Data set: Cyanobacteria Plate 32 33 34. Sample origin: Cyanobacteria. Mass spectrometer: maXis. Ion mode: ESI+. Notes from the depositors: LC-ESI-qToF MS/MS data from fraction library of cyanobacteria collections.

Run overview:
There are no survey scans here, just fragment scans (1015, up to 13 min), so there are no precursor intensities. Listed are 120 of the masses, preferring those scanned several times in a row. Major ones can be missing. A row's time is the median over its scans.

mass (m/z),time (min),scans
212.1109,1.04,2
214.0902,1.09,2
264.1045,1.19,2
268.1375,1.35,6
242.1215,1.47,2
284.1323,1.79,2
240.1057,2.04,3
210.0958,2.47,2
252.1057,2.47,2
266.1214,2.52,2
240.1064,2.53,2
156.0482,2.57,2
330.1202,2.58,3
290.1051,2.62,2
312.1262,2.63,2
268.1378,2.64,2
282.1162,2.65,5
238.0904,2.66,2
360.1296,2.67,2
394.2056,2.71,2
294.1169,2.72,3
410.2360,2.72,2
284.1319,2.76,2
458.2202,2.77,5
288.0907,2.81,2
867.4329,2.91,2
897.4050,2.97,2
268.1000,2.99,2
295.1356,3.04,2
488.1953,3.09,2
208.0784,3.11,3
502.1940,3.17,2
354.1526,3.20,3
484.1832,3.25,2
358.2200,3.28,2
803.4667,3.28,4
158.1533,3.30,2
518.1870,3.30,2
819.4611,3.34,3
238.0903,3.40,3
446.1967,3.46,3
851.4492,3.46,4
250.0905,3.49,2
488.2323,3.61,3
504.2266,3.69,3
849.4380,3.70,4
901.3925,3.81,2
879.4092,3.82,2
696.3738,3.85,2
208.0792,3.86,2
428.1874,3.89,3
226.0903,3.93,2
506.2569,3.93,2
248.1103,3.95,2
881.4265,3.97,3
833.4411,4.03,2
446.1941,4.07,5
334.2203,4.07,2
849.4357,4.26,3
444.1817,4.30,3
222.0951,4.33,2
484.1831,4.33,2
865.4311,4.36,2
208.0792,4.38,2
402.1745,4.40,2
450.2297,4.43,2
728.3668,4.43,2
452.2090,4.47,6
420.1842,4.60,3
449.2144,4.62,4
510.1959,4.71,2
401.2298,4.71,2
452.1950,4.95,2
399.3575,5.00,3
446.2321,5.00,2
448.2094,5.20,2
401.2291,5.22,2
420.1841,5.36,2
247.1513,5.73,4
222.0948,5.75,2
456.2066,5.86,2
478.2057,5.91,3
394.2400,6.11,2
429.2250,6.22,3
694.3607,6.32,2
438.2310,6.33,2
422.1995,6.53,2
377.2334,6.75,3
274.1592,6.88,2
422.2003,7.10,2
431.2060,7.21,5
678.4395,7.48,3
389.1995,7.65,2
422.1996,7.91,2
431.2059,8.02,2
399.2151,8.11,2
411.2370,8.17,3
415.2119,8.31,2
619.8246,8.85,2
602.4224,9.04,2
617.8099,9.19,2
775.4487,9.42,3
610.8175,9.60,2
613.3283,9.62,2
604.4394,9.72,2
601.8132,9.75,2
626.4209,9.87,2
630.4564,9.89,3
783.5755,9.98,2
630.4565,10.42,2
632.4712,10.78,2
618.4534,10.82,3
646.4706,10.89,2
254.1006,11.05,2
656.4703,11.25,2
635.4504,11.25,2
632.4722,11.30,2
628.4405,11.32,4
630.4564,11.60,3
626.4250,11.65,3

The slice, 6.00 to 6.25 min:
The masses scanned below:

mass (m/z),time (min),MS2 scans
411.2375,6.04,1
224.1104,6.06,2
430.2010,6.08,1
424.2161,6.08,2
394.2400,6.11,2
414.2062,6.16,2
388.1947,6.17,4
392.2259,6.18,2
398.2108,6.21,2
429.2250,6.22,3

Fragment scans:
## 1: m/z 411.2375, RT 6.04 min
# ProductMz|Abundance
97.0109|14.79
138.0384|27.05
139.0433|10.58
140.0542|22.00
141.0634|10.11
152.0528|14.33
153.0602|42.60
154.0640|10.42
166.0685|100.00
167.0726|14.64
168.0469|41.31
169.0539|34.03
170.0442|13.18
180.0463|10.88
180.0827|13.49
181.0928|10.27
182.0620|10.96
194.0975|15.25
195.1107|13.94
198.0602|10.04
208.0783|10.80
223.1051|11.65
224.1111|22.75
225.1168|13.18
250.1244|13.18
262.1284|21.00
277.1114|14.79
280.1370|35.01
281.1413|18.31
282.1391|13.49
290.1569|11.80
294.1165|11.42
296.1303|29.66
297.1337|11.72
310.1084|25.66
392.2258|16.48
No formula scored well. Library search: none.

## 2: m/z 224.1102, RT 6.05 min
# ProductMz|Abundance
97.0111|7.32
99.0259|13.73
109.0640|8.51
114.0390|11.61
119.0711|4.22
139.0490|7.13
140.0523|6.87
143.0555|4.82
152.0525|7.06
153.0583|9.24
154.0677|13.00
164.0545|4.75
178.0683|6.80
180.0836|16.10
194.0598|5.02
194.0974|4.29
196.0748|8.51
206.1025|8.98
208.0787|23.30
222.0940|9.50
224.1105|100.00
Ion C12H18NOS+, likely [M+H]+ of C12H17NOS; structure open.
Peak formulas, by exact mass: 109.0640 C7H9O+; 99.0259 C5H7S+; 97.0111 C5H5S+

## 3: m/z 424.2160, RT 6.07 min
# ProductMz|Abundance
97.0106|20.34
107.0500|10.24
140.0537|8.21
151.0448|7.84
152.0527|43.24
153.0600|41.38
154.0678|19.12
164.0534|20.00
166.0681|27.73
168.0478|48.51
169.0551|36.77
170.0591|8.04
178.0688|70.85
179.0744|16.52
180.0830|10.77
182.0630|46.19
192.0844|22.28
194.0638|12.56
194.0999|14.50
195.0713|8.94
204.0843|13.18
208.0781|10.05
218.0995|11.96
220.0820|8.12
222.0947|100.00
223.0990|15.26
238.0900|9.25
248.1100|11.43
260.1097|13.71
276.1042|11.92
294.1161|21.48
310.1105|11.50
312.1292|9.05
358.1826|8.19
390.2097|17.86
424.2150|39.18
Candidate ion formulas, none certain: C22H34NO5S+ 0.54. The first would be C22H33NO5S as [M+H]+. Assuming C22H34NO5S+: fragment formulas: 358.1826 C21H28NO2S+, 310.1105 C15H20NO4S+, 294.1161 C15H20NO3S+, 276.1042 C15H18NO2S+, 260.1097 C15H18NOS+, 248.1100 C14H18NOS+, 238.0900 C12H16NO2S+, 222.0947 C12H16NOS+, 218.0995 C13H16NS+, 204.0843 C12H14NS+, 194.0999 C11H16NS+, 194.0638 C10H12NOS+, 192.0844 C11H14NS+, 182.0630 C9H12NOS+, 164.0534 C9H10NS+, 107.0500 C7H7O+, 97.0106 C5H5S+. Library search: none.

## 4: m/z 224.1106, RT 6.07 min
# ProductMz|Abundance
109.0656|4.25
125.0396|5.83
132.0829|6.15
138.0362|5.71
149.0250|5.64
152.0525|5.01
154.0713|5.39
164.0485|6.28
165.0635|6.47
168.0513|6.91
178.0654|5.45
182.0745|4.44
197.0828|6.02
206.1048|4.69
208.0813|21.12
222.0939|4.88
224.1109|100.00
Tentative composition C12H18NOS+. This scan alone may not settle the call.

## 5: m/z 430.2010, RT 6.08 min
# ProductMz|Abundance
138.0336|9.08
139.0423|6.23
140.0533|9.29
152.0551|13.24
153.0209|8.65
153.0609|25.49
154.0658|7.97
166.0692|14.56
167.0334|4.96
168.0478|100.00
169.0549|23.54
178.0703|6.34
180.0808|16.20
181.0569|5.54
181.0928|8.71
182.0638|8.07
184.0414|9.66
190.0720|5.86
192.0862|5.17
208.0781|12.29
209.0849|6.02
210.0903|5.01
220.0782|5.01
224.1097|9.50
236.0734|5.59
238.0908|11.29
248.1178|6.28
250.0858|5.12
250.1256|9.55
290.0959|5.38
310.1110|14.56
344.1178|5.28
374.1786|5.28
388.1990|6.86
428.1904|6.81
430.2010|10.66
Candidate ion formulas, none certain: C19H32N3O6S+ 0.13. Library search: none.

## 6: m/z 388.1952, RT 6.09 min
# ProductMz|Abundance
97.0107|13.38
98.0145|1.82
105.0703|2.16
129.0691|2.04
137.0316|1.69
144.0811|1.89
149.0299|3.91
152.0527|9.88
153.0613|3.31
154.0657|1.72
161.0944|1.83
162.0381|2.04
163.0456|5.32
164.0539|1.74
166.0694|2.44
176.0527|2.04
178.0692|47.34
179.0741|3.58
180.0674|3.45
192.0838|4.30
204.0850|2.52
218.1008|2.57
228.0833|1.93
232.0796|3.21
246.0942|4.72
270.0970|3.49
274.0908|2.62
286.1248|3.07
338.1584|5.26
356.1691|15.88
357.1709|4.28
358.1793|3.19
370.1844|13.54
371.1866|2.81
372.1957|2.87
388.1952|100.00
Tentative composition C22H30NO3S+.
Peak formulas, by exact mass: 388.1952 precursor; 370.1844 C22H28NO2S+; 356.1691 C21H26NO2S+; 338.1584 C21H24NOS+; 286.1248 C17H20NOS+; 274.0908 C15H16NO2S+; 246.0942 C14H16NOS+; 232.0796 C13H14NOS+; 228.0833 C14H14NS+; 218.1008 C13H16NS+; 204.0850 C12H14NS+; 192.0838 C11H14NS+; 176.0527 C10H10NS+; 163.0456 C9H9NS+•; 162.0381 C9H8NS+; 129.0691 C10H9+; 105.0703 C8H9+; 97.0107 C5H5S+

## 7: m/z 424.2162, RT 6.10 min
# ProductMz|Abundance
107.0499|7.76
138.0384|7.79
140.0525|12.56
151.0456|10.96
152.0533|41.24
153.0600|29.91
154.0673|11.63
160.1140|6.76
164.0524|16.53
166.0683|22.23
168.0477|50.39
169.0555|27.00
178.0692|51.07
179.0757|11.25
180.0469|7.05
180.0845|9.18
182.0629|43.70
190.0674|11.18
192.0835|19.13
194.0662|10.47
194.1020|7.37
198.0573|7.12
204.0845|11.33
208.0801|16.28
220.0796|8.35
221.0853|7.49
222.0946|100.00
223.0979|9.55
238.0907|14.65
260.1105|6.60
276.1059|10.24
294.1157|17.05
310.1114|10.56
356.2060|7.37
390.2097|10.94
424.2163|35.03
Candidate ion formulas, none certain: C22H34NO5S+ 0.79. The first would be C22H33NO5S as [M+H]+. Assuming C22H34NO5S+: peaks explained: 310.1114 C15H20NO4S+, 294.1157 C15H20NO3S+, 276.1059 C15H18NO2S+, 260.1105 C15H18NOS+, 238.0907 C12H16NO2S+, 222.0946 C12H16NOS+, 221.0853 C9H17O4S+, 220.0796 C12H14NOS+, 204.0845 C12H14NS+, 198.0573 C9H12NO2S+, 194.1020 C7H16NO5+, 192.0835 C11H14NS+, 190.0674 C11H12NS+, 182.0629 C9H12NOS+, 180.0469 C9H10NOS+, 164.0524 C9H10NS+, 107.0499 C7H7O+. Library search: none.

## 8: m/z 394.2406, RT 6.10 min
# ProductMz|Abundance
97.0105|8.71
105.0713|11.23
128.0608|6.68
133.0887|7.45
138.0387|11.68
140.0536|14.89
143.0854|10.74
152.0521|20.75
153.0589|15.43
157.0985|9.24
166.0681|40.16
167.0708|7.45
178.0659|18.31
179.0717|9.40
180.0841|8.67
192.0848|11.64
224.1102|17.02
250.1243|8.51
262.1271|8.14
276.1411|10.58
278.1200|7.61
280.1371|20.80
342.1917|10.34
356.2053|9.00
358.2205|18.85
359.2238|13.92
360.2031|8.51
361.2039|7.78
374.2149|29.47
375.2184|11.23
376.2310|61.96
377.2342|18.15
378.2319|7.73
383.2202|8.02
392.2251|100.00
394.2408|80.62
Mass differences fit H2O to 376.2310, 2 H2O to 358.2205. Candidate ion formulas, none certain: C22H36NO3S+ 0.67. Assuming C22H36NO3S+: assigned ions: 376.2310 C22H34NO2S+, 358.2205 C22H32NOS+, 280.1371 C15H22NO2S+, 278.1200 C15H20NO2S+, 276.1411 C16H22NOS+, 262.1271 C15H20NOS+, 250.1243 C14H20NOS+, 192.0848 C11H14NS+, 143.0854 C11H11+, 97.0105 C5H5S+. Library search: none.

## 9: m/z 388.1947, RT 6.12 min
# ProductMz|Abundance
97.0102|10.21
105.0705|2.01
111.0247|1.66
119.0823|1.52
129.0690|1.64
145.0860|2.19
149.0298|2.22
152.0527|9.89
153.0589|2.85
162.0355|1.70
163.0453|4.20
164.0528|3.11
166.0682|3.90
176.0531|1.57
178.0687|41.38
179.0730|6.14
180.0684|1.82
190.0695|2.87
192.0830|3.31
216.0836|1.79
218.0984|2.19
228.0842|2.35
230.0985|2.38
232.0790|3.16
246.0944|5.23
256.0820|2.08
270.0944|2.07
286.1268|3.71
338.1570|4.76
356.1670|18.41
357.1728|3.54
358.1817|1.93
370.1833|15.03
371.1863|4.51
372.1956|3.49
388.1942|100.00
Tentative composition C22H30NO3S+.
Peak formulas, by exact mass: 388.1942 precursor; 370.1833 C22H28NO2S+; 358.1817 C21H28NO2S+; 356.1670 C21H26NO2S+; 338.1570 C21H24NOS+; 286.1268 C17H20NOS+; 270.0944 C16H16NOS+; 246.0944 C14H16NOS+; 232.0790 C13H14NOS+; 230.0985 C14H16NS+; 228.0842 C14H14NS+; 218.0984 C13H16NS+; 216.0836 C13H14NS+; 192.0830 C11H14NS+; 190.0695 C11H12NS+; 164.0528 C9H10NS+; 163.0453 C9H9NS+•; 145.0860 C7H13O3+; 105.0705 C8H9+; 97.0102 C5H5S+

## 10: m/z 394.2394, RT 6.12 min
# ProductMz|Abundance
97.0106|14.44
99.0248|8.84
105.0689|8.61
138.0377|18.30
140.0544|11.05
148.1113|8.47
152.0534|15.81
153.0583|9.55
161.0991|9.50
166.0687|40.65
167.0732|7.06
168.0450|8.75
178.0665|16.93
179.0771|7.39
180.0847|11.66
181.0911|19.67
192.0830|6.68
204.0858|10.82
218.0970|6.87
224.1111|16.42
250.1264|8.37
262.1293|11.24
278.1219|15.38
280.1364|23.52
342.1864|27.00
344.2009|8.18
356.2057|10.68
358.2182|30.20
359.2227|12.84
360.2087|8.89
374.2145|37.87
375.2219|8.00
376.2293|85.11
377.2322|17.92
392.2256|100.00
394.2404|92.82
Mass differences fit H2O to 376.2293, 2 H2O to 358.2182. Low-mass fragments fit 148.1113 C10H14N+. Candidate ion formulas, none certain: C22H36NO3S+ 0.23. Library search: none.

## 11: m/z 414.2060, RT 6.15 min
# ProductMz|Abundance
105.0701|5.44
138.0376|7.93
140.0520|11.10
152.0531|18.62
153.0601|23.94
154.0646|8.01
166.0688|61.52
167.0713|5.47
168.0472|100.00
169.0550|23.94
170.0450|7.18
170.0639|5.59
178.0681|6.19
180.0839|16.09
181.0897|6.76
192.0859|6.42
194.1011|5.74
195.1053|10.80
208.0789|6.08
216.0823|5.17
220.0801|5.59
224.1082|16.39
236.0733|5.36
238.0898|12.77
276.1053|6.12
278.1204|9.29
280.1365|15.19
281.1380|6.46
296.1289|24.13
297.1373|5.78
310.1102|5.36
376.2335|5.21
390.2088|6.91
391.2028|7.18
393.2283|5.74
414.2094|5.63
Tentative composition C22H33NNaO3S+. Another ion of the same compound would help confirm this.
Peak formulas, by exact mass: 414.2094 precursor; 296.1289 C13H23NNaO3S+; 280.1365 C15H22NO2S+; 278.1204 C15H20NO2S+; 276.1053 C15H18NO2S+; 238.0898 C12H16NO2S+; 236.0733 C12H14NO2S+; 220.0801 C12H14NOS+; 216.0823 C11H15NNaS+; 195.1053 C8H19O3S+; 170.0639 C8H12NOS+; 169.0550 C8H11NOS+•; 105.0701 C8H9+

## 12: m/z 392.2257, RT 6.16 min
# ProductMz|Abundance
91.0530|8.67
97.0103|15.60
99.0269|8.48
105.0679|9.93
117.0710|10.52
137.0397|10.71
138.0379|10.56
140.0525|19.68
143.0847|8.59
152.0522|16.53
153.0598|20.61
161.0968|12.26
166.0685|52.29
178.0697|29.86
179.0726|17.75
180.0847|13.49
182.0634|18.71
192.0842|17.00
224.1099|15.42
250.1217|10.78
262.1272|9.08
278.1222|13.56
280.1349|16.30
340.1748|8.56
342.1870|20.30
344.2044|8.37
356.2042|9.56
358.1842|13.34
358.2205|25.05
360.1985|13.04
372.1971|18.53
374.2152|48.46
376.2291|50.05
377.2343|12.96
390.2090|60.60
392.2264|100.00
Tentative composition C22H34NO3S+.
Peak formulas, by exact mass: 392.2264 precursor; 374.2152 C22H32NO2S+; 360.1985 C21H30NO2S+; 358.1842 C21H28NO2S+; 356.2042 C22H30NOS+; 344.2044 C21H30NOS+; 342.1870 C21H28NOS+; 340.1748 C21H26NOS+; 280.1349 C15H22NO2S+; 278.1222 C15H20NO2S+; 262.1272 C15H20NOS+; 192.0842 C11H14NS+; 182.0634 C9H12NOS+; 161.0968 C11H13O+; 143.0847 C11H11+; 99.0269 C5H7S+; 97.0103 C5H5S+

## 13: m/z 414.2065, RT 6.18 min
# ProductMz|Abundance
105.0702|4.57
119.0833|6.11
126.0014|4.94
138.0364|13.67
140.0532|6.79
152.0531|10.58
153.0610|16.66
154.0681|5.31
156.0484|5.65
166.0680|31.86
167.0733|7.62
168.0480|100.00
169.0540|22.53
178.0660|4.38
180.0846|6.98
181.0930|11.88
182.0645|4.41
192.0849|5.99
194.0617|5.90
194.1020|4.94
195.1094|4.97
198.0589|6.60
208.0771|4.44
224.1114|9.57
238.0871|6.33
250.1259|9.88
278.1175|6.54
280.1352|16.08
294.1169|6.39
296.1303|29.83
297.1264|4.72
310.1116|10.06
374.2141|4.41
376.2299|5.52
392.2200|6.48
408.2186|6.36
Tentative composition C22H33NNaO3S+. Another ion of the same compound would help confirm this.
Peak formulas, by exact mass: 297.1264 C17H22NaOS+; 294.1169 C15H20NO3S+; 278.1175 C13H21NNaO2S+; 250.1259 C14H20NOS+; 238.0871 C10H17NNaO2S+; 198.0589 C9H12NO2S+; 194.0617 C8H13NNaOS+; 192.0849 C11H14NS+; 182.0645 C9H12NOS+; 181.0930 C10H15NS+•; 156.0484 C7H10NOS+; 126.0014 C5H4NOS+; 105.0702 C8H9+

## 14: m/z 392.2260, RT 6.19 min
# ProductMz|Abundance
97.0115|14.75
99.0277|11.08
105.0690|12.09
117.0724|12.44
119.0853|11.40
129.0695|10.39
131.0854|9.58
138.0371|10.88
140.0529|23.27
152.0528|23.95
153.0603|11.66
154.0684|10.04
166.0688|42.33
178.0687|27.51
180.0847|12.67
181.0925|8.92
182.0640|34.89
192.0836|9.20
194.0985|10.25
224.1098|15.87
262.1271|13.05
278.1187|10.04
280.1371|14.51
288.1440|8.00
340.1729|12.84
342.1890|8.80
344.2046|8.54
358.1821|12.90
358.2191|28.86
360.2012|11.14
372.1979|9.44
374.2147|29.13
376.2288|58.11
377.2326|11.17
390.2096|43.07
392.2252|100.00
Tentative composition C22H34NO3S+.
Peak formulas, by exact mass: 392.2252 precursor; 374.2147 C22H32NO2S+; 360.2012 C21H30NO2S+; 358.1821 C21H28NO2S+; 344.2046 C21H30NOS+; 342.1890 C21H28NOS+; 340.1729 C21H26NOS+; 280.1371 C15H22NO2S+; 262.1271 C15H20NOS+; 194.0985 C11H16NS+; 192.0836 C11H14NS+; 182.0640 C9H12NOS+; 181.0925 C10H15NS+•; 131.0854 C10H11+; 129.0695 C10H9+; 119.0853 C9H11+; 117.0724 C6H13S+; 105.0690 C8H9+; 97.0115 C5H5S+

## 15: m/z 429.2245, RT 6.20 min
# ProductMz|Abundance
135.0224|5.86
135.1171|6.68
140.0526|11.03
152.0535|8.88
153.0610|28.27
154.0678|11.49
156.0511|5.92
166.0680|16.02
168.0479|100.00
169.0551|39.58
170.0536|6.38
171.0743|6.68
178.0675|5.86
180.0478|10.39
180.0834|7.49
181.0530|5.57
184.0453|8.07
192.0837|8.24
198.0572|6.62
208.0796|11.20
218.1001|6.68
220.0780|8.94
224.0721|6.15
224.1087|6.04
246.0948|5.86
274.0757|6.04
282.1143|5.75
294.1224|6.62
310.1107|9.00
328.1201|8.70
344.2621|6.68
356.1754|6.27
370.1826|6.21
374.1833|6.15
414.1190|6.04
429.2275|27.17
Low-mass fragments fit 135.1171 C10H15+. Candidate ion formulas, none certain: C21H37N2O3S2+ 0.15. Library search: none.

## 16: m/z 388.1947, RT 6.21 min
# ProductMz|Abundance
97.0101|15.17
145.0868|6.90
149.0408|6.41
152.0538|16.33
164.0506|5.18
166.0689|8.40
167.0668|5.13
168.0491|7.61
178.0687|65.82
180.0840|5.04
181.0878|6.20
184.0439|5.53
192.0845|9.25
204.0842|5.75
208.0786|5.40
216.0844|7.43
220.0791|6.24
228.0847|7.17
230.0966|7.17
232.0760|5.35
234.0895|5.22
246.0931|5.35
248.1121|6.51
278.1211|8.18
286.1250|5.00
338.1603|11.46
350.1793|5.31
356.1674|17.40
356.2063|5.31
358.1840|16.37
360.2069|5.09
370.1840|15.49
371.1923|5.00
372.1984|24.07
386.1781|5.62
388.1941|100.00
Mass differences fit H2O to 370.1840, CH2O to 358.1840, CH4O to 356.1674. Candidate ion formulas, none certain: C22H30NO3S+ 0.63. The first would be C22H29NO3S as [M+H]+. Assuming C22H30NO3S+: fragments: 370.1840 C22H28NO2S+, 358.1840 C21H28NO2S+, 356.1674 C21H26NO2S+, 350.1793 C19H28NO3S+, 286.1250 C17H20NOS+, 278.1211 C15H20NO2S+, 246.0931 C14H16NOS+, 228.0847 C14H14NS+, 220.0791 C12H14NOS+, 216.0844 C13H14NS+, 204.0842 C12H14NS+, 192.0845 C11H14NS+, 184.0439 C8H10NO2S+, 149.0408 C9H9S+, 145.0868 C7H13O3+, 97.0101 C5H5S+. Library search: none.

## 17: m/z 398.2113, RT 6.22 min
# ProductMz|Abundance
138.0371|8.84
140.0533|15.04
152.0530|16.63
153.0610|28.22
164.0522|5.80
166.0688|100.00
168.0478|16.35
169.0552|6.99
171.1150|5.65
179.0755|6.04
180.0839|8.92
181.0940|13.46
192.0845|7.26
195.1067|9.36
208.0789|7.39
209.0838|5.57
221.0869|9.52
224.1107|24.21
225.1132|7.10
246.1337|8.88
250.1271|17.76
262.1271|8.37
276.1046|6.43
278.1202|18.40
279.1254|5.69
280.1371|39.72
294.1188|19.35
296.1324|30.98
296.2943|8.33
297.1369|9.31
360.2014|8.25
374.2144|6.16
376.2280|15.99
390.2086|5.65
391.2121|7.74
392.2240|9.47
Candidate ion formulas, none certain: C19H32N3O4S+ 0.10. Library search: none.

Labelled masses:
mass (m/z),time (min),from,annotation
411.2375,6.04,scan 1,unassigned
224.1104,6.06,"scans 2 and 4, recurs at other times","probably C12H17NOS [M+H]+ (perhaps background, or a peak's tail)"
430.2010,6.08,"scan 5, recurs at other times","unassigned (perhaps background, or a peak's tail)"
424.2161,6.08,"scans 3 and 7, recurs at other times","unassigned (perhaps background, or a peak's tail)"
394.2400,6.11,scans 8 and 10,unassigned
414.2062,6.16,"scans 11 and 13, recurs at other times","tentatively C22H33NNaO3S+ (perhaps background, or a peak's tail)"
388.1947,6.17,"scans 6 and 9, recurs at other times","tentatively C22H30NO3S+ (perhaps background, or a peak's tail)"
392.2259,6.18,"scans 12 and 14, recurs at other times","tentatively C22H34NO3S+ (perhaps background, or a peak's tail)"
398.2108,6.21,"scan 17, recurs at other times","unassigned (perhaps background, or a peak's tail)"
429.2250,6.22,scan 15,unassigned